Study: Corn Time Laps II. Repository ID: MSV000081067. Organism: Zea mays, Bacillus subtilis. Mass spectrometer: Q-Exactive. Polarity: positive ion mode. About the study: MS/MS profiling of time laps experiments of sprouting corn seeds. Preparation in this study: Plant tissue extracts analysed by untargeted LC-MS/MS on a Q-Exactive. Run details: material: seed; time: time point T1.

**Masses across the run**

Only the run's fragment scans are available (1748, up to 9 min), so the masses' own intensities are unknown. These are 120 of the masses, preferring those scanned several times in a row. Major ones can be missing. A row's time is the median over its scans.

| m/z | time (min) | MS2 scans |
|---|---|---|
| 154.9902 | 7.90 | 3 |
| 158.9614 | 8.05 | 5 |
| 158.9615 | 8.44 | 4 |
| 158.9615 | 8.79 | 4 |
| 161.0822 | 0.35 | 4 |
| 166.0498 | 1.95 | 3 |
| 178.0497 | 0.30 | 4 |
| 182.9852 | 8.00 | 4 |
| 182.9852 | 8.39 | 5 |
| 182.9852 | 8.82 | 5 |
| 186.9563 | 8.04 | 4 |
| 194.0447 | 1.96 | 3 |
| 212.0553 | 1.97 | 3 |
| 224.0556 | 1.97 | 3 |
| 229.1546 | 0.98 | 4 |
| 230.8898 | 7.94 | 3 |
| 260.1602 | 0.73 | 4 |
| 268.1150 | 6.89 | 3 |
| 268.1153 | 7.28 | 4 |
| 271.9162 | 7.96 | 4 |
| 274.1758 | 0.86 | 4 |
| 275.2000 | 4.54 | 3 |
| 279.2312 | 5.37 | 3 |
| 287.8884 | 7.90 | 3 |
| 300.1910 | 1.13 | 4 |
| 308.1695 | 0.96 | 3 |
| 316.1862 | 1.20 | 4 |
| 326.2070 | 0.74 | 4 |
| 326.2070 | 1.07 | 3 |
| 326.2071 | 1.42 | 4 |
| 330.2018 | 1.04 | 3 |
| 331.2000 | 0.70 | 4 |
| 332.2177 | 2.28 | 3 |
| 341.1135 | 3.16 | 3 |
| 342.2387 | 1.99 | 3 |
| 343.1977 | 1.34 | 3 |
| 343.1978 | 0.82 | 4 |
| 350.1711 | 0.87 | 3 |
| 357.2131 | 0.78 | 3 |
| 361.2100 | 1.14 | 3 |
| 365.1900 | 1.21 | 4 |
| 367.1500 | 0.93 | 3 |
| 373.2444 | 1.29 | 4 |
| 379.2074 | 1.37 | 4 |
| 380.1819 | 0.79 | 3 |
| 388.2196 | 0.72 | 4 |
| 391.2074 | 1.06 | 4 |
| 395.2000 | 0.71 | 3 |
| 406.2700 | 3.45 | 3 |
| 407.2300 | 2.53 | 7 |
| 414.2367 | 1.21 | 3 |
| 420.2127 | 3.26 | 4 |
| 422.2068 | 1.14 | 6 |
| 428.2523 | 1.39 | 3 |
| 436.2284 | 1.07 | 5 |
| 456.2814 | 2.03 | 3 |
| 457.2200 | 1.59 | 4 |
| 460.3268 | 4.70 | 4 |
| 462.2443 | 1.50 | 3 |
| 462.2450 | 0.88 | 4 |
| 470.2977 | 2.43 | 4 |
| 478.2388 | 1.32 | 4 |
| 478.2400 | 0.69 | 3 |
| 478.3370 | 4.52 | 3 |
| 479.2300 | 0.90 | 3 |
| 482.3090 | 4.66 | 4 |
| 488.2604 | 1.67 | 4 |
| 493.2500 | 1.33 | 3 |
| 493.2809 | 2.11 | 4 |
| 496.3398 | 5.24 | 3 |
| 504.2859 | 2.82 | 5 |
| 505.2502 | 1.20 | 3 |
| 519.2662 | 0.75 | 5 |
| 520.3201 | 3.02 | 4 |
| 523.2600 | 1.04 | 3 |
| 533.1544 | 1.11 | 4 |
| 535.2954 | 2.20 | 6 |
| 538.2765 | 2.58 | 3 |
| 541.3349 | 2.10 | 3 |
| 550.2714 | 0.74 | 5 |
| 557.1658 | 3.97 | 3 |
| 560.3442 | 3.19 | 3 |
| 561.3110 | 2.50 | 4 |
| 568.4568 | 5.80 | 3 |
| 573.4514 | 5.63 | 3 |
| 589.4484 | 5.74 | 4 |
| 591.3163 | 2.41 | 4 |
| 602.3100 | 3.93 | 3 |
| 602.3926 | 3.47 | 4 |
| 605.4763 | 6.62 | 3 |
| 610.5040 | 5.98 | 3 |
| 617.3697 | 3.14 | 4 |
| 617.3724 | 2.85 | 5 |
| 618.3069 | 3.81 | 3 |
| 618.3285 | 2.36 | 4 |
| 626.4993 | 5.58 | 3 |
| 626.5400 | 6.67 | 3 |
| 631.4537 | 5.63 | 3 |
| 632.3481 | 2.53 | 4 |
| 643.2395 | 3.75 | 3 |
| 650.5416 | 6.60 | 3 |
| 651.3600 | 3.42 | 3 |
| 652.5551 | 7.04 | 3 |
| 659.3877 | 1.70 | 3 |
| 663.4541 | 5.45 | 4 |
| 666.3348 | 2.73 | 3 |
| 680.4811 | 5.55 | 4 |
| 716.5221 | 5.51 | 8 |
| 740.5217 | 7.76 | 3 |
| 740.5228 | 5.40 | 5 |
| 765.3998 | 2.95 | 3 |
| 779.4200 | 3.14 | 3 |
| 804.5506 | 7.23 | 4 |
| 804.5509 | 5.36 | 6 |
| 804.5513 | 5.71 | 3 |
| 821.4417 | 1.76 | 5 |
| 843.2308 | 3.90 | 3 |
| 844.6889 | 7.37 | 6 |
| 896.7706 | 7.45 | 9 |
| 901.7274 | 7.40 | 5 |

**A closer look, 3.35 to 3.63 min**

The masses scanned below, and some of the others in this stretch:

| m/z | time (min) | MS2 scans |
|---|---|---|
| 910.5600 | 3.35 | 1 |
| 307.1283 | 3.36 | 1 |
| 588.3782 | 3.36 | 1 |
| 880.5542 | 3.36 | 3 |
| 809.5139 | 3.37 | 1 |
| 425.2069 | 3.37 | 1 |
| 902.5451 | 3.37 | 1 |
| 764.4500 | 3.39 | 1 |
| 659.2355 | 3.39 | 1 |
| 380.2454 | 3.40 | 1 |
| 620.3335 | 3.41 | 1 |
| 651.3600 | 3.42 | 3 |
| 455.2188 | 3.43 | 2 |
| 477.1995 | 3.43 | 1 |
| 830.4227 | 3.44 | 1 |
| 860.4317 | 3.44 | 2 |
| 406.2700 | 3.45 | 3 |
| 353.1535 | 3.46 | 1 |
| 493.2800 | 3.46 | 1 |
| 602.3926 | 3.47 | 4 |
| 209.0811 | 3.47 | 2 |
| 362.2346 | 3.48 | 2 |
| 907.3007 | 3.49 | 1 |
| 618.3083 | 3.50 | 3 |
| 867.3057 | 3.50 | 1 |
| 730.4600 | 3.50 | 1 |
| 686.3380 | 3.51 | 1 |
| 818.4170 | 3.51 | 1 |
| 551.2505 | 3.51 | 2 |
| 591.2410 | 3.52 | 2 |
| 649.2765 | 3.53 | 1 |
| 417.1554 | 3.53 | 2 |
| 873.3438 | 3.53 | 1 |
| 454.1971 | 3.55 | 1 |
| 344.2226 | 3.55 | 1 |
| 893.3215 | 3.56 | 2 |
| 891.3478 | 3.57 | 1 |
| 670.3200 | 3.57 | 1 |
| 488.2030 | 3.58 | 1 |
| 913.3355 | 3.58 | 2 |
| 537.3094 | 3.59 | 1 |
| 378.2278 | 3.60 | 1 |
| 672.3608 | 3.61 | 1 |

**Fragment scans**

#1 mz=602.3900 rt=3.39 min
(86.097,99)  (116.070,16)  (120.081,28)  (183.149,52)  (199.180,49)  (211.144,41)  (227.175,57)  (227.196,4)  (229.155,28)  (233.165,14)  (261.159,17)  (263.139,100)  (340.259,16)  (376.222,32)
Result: Low-mass fragments fit 120.081 C8H10N+, 116.070 C5H10NO2+, 86.097 C5H12N+.

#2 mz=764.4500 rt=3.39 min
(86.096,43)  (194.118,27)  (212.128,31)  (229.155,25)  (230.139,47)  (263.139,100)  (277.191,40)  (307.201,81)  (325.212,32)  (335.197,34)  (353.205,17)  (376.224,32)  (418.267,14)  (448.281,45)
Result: Low-mass fragments fit 86.096 C5H12N+.

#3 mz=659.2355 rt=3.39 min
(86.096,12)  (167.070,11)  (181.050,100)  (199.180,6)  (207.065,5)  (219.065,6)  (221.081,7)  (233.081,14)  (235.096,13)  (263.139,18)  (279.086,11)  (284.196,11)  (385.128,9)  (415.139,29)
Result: Low-mass fragments fit 86.096 C5H12N+. Formula candidates: C34H35N4O10+ 0.09.

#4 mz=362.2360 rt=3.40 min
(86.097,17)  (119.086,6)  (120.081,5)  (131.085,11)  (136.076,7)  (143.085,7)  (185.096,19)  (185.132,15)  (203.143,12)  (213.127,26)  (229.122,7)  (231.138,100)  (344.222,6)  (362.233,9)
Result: Low-mass fragments fit 143.085 C11H11+, 131.085 C10H11+, 120.081 C8H10N+, 119.086 C9H11+, 86.097 C5H12N+.

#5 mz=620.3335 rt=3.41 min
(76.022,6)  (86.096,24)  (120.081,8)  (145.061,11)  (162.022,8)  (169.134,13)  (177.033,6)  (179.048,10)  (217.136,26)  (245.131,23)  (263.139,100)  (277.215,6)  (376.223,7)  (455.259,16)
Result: Low-mass fragments fit 145.061 C5H9N2O3+, 120.081 C8H10N+, 86.096 C5H12N+.

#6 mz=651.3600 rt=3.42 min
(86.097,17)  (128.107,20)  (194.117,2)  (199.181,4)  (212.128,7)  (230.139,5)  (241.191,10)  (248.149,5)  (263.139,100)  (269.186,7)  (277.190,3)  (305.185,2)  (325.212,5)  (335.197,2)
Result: Best ion formula, uncertain: C32H51N4O10+. Confidence 0.69.
Peak assignments:
- 86.097 C5H12N+
- 128.107 C7H14NO+
- 212.128 C11H18NO3+
- 230.139 C11H20NO4+
- 241.191 C13H25N2O2+
- 248.149 C11H22NO5+
- 263.139 C14H19N2O3+
- 269.186 C14H25N2O3+
- 325.212 C17H29N2O4+

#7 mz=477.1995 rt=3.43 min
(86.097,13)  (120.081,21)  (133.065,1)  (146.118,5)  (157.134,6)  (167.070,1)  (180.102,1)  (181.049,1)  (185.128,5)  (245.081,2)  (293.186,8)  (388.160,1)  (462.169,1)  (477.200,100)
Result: Likely formula C25H30N2O6 ([M+Na]+, ion C25H30N2NaO6+). Another ion of the same compound would help confirm this. Confidence 0.71.
Peak assignments:
- 86.097 C5H12N+
- 120.081 C8H10N+
- 133.065 C9H9O+
- 146.118 C7H16NO2+
- 157.134 C8H17N2O+
- 167.070 C9H11O3+
- 180.102 C10H14NO2+
- 181.049 C9H9O4+
- 185.128 C9H17N2O2+
- 245.081 C14H13O4+
- 293.186 C16H25N2O3+
- 477.200 precursor

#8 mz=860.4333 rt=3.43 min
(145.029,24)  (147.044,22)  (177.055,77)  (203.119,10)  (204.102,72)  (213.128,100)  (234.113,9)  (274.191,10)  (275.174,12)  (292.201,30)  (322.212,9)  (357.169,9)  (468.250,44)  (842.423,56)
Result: Neutral losses: H2O to 842.423.

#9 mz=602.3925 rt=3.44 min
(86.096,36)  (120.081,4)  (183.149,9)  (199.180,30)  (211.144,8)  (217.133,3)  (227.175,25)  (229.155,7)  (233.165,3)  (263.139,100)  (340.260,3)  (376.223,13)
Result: Likely formula C32H51N5O6 ([M+H]+, ion C32H52N5O6+). Confidence 0.90. Likely class: Polypeptides. This scan alone may not settle the call.
Peak assignments:
- 86.096 C5H12N+
- 120.081 C8H10N+
- 183.149 C10H19N2O+
- 199.180 C11H23N2O+
- 211.144 C11H19N2O2+
- 227.175 C12H23N2O2+
- 229.155 C11H21N2O3+
- 263.139 C14H19N2O3+
- 376.223 C20H30N3O4+

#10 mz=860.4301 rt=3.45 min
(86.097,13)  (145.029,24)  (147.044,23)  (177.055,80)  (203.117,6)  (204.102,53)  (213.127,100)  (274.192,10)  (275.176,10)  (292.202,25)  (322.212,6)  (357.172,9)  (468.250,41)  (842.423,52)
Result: Neutral losses: H2O to 842.423. Low-mass fragments fit 86.097 C5H12N+.

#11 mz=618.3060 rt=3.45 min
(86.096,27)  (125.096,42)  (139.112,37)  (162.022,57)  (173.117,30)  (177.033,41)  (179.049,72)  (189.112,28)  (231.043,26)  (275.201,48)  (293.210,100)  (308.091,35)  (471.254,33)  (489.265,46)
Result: Best ion formula, uncertain: C28H48N3O10S+. This scan alone may not settle the call. Confidence 0.77.
Peak assignments:
- 86.096 C5H12N+
- 125.096 C8H13O+
- 139.112 C9H15O+
- 162.022 C5H8NO3S+
- 173.117 C9H17O3+
- 189.112 C9H17O4+
- 275.201 C18H27O2+
- 293.210 C18H29O3+
- 471.254 C23H39N2O6S+
- 489.265 C23H41N2O7S+

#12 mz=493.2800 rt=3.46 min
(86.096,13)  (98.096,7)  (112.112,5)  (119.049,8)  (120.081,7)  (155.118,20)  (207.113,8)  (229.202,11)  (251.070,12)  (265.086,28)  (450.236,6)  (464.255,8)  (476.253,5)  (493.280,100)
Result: Tentatively O=C1C2c3cc(ccc3OC2c2ccc(O)cc2)C2CC(O)=NCCCN1CCCCNCCCN2 or a related isomer (C28H36N4O4, [M+H]+). Confidence 0.51.
Peak assignments:
- 86.096 C5H12N+
- 98.096 C6H12N+
- 112.112 C7H14N+
- 119.049 C8H7O+
- 120.081 C8H10N+
- 155.118 C8H15N2O+
- 207.113 C11H15N2O2+
- 229.202 C11H25N4O+
- 251.070 C16H11O3+
- 265.086 C17H13O3+
- 450.236 C26H32N3O4+ (C2H5N lost)
- 464.255 C27H34N3O4+ (CH3N lost)
- 476.253 C28H34N3O4+ (NH3 lost)
- 493.280 precursor
Structure candidates for C28H36N4O4 [M+H]+, most likely first:
- O=C1C2c3cc(ccc3OC2c2ccc(O)cc2)C2CC(O)=NCCCN1CCCCNCCCN2 0.35
- O=C1CC2NCCCNCCCCN(CCCN1)C(=O)C=Cc1ccc(O)c(c1)Oc1ccc2cc1 0.12
- O=C1CC2NCCCNCCCCN(CCCN1)C(=O)C1c3c(cccc32)OC1c1ccc(O)cc1 0.11
- O=C1CC2NCCCCNCCCN(CCCN1)C(=O)C1c3cc2ccc3OC1c1ccc(O)cc1 0.06
- something else 0.36

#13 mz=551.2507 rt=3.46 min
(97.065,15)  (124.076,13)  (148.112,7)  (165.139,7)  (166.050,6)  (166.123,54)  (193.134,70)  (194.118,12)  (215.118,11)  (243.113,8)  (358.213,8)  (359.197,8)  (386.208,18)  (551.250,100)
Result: Best ion formula, uncertain: C29H35N4O7+. Confidence 0.51.
Peak assignments:
- 97.065 C6H9O+
- 124.076 C7H10NO+
- 148.112 C10H14N+
- 165.139 C10H17N2+
- 166.050 C8H8NO3+
- 166.123 C10H16NO+
- 193.134 C11H17N2O+
- 194.118 C11H16NO2+
- 215.118 C13H15N2O+
- 243.113 C14H15N2O2+
- 358.213 C20H28N3O3+
- 359.197 C20H27N2O4+
- 386.208 C21H28N3O4+
- 551.250 precursor

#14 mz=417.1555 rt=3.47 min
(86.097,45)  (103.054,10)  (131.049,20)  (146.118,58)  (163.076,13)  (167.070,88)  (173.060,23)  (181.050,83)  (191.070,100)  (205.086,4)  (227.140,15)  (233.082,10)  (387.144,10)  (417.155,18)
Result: Neutral losses: CH2O to 387.144. Low-mass fragments fit 103.054 C8H7+, 86.097 C5H12N+. Formula candidates: C23H21N4O4+ 0.12.

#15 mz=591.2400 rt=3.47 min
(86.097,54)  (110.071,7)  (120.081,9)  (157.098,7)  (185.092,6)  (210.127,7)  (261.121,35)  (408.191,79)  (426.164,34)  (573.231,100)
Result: Neutral losses: H2O to 573.231. Low-mass fragments fit 120.081 C8H10N+, 110.071 C5H8N3+, 86.097 C5H12N+. Formula candidates: C26H35N6O10+ 0.20.

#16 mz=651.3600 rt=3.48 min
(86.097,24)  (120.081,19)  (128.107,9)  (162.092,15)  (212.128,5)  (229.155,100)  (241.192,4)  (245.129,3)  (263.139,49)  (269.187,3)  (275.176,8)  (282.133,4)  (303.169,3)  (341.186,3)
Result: Low-mass fragments fit 128.107 C7H14NO+, 120.081 C8H10N+, 86.097 C5H12N+.

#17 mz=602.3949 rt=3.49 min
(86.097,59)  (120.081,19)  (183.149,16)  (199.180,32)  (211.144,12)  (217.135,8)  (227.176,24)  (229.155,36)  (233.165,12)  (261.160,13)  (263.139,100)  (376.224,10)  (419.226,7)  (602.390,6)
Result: Best ion formula, uncertain: C32H52N5O6+. This scan alone may not settle the call. Confidence 0.65.
Peak assignments:
- 86.097 C5H12N+
- 120.081 C8H10N+
- 183.149 C10H19N2O+
- 199.180 C11H23N2O+
- 211.144 C11H19N2O2+
- 217.135 C13H17N2O+
- 227.176 C12H23N2O2+
- 229.155 C11H21N2O3+
- 233.165 C14H21N2O+
- 261.160 C15H21N2O2+
- 263.139 C14H19N2O3+
- 376.224 C20H30N3O4+
- 602.390 precursor

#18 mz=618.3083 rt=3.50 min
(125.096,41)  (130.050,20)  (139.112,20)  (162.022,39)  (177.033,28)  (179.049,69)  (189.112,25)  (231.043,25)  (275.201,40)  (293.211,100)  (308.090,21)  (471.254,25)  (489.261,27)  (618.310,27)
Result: Best ion formula, uncertain: C28H48N3O10S+. This scan alone may not settle the call. Confidence 0.77.
Peak assignments:
- 125.096 C8H13O+
- 130.050 C5H8NO3+
- 139.112 C9H15O+
- 162.022 C5H8NO3S+
- 189.112 C9H17O4+
- 275.201 C18H27O2+
- 293.211 C18H29O3+
- 471.254 C23H39N2O6S+
- 618.310 precursor

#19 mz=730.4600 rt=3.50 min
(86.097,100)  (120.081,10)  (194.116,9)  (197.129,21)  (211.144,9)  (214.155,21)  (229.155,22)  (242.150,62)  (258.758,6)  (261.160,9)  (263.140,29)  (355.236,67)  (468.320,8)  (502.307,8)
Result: Low-mass fragments fit 120.081 C8H10N+, 86.097 C5H12N+.

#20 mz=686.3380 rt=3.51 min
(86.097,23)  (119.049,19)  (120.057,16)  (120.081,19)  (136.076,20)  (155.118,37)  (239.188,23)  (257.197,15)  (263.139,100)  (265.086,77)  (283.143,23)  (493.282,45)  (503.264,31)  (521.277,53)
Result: Low-mass fragments fit 120.081 C8H10N+, 86.097 C5H12N+.

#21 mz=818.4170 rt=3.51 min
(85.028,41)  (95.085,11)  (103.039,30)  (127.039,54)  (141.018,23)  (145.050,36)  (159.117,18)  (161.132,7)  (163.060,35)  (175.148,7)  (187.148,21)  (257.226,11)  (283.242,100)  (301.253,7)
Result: Low-mass fragments fit 161.132 C12H17+, 159.117 C12H15+, 103.039 C4H7O3+, 95.085 C7H11+, 85.028 C4H5O2+.

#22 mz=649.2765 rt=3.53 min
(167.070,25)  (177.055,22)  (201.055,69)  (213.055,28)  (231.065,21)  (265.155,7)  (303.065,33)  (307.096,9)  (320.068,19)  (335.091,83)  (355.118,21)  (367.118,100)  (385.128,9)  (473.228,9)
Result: Likely formula C35H40N2O10 ([M+H]+, ion C35H41N2O10+). Confidence 0.85.
Peak assignments:
- 167.070 C9H11O3+
- 177.055 C10H9O3+
- 201.055 C12H9O3+
- 213.055 C13H9O3+
- 231.065 C13H11O4+
- 265.155 C14H21N2O3+
- 303.065 C19H11O4+
- 307.096 C19H15O4+
- 320.068 C19H12O5+•
- 335.091 C20H15O5+
- 355.118 C20H19O6+
- 367.118 C21H19O6+
- 385.128 C21H21O7+
- 473.228 C25H33N2O7+
Structure candidates for C35H40N2O10 [M+H]+, most likely first:
- COc1cc(C=CC(=O)NCCCCNC(=O)C=Cc2cc(OC)c3c(c2)C(CO)C(c2cc(OC)c(O)c(OC)c2)O3)ccc1O (in silico) 0.10
- something else 0.90

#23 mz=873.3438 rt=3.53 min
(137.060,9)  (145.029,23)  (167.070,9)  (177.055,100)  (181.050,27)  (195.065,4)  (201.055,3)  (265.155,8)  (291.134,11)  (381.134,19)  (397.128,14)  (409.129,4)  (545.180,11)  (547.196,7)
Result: Best ion formula, uncertain: C46H53N2O15+. Confidence 0.62.
Peak assignments:
- 137.060 C8H9O2+
- 145.029 C9H5O2+
- 167.070 C9H11O3+
- 177.055 C10H9O3+
- 181.050 C9H9O4+
- 195.065 C10H11O4+
- 265.155 C14H21N2O3+
- 291.134 C15H19N2O4+
- 547.196 C31H31O9+

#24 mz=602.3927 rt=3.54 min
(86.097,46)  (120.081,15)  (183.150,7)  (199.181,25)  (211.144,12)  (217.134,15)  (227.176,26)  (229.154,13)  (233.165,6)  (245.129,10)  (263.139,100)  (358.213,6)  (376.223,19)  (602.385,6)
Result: Likely formula C32H51N5O6 ([M+H]+, ion C32H52N5O6+). This scan alone may not settle the call. Confidence 0.83.
Peak assignments:
- 86.097 C5H12N+
- 120.081 C8H10N+
- 183.150 C10H19N2O+
- 199.181 C11H23N2O+
- 211.144 C11H19N2O2+
- 217.134 C13H17N2O+
- 227.176 C12H23N2O2+
- 229.154 C11H21N2O3+
- 233.165 C14H21N2O+
- 245.129 C14H17N2O2+
- 263.139 C14H19N2O3+
- 358.213 C20H28N3O3+
- 376.223 C20H30N3O4+
- 602.385 precursor

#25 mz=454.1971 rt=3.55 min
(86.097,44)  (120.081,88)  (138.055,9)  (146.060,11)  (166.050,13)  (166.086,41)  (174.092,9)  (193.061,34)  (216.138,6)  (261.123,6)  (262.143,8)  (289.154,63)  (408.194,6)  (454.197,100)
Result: Best ion formula, uncertain: C24H28N3O6+. Confidence 0.66.
Peak assignments:
- 86.097 C5H12N+
- 120.081 C8H10N+
- 138.055 C7H8NO2+
- 146.060 C9H8NO+
- 166.050 C8H8NO3+
- 166.086 C9H12NO2+
- 174.092 C11H12NO+
- 193.061 C9H9N2O3+
- 216.138 C14H18NO+
- 261.123 C14H17N2O3+
- 262.143 C15H20NO3+
- 289.154 C16H21N2O3+
- 408.194 C23H26N3O4+ (CH2O2 lost)
- 454.197 precursor

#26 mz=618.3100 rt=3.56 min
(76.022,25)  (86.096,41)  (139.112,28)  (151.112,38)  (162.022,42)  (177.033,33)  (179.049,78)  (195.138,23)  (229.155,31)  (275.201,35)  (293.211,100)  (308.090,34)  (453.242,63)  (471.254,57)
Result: Likely formula C28H47N3O10S ([M+H]+, ion C28H48N3O10S+). Confidence 0.80.
Peak assignments:
- 76.022 C2H6NS+
- 86.096 C5H12N+
- 139.112 C9H15O+
- 151.112 C10H15O+
- 162.022 C5H8NO3S+
- 195.138 C12H19O2+
- 229.155 C11H21N2O3+
- 275.201 C18H27O2+
- 293.211 C18H29O3+
- 471.254 C23H39N2O6S+
Structure candidates for C28H47N3O10S [M+H]+, most likely first:
- CCCCCC(O)C(C=CC(=O)CCCCCCCC(=O)O)SCC(NC(=O)CCC(N)C(=O)O)C(=O)NCC(=O)O (in silico) 0.11
- something else 0.89

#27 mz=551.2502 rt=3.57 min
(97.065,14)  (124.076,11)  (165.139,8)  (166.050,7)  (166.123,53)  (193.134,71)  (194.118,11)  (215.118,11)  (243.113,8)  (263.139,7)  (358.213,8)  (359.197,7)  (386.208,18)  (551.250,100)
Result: Best ion formula, uncertain: C29H35N4O7+. Confidence 0.51.
Peak assignments:
- 97.065 C6H9O+
- 124.076 C7H10NO+
- 165.139 C10H17N2+
- 166.050 C8H8NO3+
- 166.123 C10H16NO+
- 193.134 C11H17N2O+
- 194.118 C11H16NO2+
- 215.118 C13H15N2O+
- 243.113 C14H15N2O2+
- 263.139 C14H19N2O3+
- 358.213 C20H28N3O3+
- 359.197 C20H27N2O4+
- 386.208 C21H28N3O4+
- 551.250 precursor

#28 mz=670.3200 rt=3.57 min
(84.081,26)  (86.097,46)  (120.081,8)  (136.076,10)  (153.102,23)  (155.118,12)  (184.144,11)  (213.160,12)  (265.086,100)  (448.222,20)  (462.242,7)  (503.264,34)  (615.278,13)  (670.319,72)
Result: Low-mass fragments fit 155.118 C8H15N2O+, 136.076 C8H10NO+, 120.081 C8H10N+, 86.097 C5H12N+, 84.081 C5H10N+.

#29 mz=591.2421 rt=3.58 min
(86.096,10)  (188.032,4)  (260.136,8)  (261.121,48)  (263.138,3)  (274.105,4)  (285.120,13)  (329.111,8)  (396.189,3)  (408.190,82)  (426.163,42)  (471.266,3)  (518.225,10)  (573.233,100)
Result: Neutral losses: H2O to 573.233. Low-mass fragments fit 86.096 C5H12N+.

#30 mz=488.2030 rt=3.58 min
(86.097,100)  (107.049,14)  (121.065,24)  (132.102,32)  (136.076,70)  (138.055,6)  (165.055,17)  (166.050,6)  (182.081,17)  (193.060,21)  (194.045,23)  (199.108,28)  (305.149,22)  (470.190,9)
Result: Likely formula C24H29N3O8 ([M+H]+, ion C24H30N3O8+). Confidence 0.90.
Peak assignments:
- 86.097 C5H12N+
- 107.049 C7H7O+
- 121.065 C8H9O+
- 132.102 C6H14NO2+
- 136.076 C8H10NO+
- 138.055 C7H8NO2+
- 165.055 C9H9O3+
- 166.050 C8H8NO3+
- 182.081 C9H12NO3+
- 193.060 C9H9N2O3+
- 194.045 C9H8NO4+
- 199.108 C9H15N2O3+
- 305.149 C16H21N2O4+
- 470.190 C24H28N3O7+ (H2O lost)

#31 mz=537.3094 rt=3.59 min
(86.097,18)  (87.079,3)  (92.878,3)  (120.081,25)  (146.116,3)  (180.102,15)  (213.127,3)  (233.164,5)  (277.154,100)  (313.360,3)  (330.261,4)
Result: Low-mass fragments fit 120.081 C8H10N+, 86.097 C5H12N+.

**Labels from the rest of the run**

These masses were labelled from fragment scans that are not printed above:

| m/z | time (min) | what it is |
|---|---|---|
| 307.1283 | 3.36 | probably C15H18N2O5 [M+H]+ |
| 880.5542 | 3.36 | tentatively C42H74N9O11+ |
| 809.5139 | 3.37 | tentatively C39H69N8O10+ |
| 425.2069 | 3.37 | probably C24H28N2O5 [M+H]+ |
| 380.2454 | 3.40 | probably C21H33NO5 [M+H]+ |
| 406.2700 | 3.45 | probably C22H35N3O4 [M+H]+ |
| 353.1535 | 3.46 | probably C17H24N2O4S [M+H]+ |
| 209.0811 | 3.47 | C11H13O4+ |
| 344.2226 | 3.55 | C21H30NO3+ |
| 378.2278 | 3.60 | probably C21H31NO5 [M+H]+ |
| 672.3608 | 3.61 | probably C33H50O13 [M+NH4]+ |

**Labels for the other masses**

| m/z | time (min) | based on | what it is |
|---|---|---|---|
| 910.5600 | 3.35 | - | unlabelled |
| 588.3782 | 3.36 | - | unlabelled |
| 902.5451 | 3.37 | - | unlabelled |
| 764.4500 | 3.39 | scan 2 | unlabelled |
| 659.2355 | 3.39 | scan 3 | unlabelled |
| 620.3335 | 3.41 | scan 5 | unlabelled |
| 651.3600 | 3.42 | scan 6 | tentatively C32H51N4O10+ |
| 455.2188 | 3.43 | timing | probably [M+H]+ of the molecule that gives 477.1995 (C25H30N2O6) |
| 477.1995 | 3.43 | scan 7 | probably C25H30N2O6 [M+Na]+ |
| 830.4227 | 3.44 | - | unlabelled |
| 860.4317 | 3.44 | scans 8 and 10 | unlabelled |
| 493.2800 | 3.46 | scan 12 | tentatively O=C1C2c3cc(ccc3OC2c2ccc(O)cc2)C2CC(O)=NCCCN1CCCCNCCCN2 or an isomer, C28H36N4O4 [M+H]+ |
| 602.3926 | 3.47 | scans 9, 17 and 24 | probably C32H51N5O6 [M+H]+ |
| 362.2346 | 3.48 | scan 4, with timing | probably [M+H-H2O]+ of the molecule that gives 380.2454 (C21H33NO5) |
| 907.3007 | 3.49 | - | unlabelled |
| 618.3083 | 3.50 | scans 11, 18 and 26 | probably C28H47N3O10S [M+H]+ |
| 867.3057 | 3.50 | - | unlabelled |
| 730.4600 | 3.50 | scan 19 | unlabelled |
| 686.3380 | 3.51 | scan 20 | unlabelled |
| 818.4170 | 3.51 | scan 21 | unlabelled |
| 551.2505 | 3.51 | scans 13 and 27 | tentatively C29H35N4O7+ |
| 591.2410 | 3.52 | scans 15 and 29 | unlabelled |
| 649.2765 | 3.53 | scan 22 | probably C35H40N2O10 [M+H]+ |
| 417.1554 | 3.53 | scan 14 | unlabelled |
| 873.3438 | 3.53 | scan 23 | tentatively C46H53N2O15+ |
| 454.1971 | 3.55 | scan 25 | tentatively C24H28N3O6+ |
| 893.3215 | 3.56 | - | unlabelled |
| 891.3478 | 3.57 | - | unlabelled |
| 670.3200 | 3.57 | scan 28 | unlabelled |
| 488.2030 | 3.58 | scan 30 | probably C24H29N3O8 [M+H]+ |
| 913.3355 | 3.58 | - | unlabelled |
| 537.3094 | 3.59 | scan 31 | unlabelled |

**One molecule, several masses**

- At 3.40 min, 2 masses probably come from one molecule, C21H33NO5: 380.2454 [M+H]+ and 362.2346 [M+H-H2O]+.
- At 3.43 min, 2 masses probably come from one molecule, C25H30N2O6: 477.1995 [M+Na]+ and 455.2188 [M+H]+.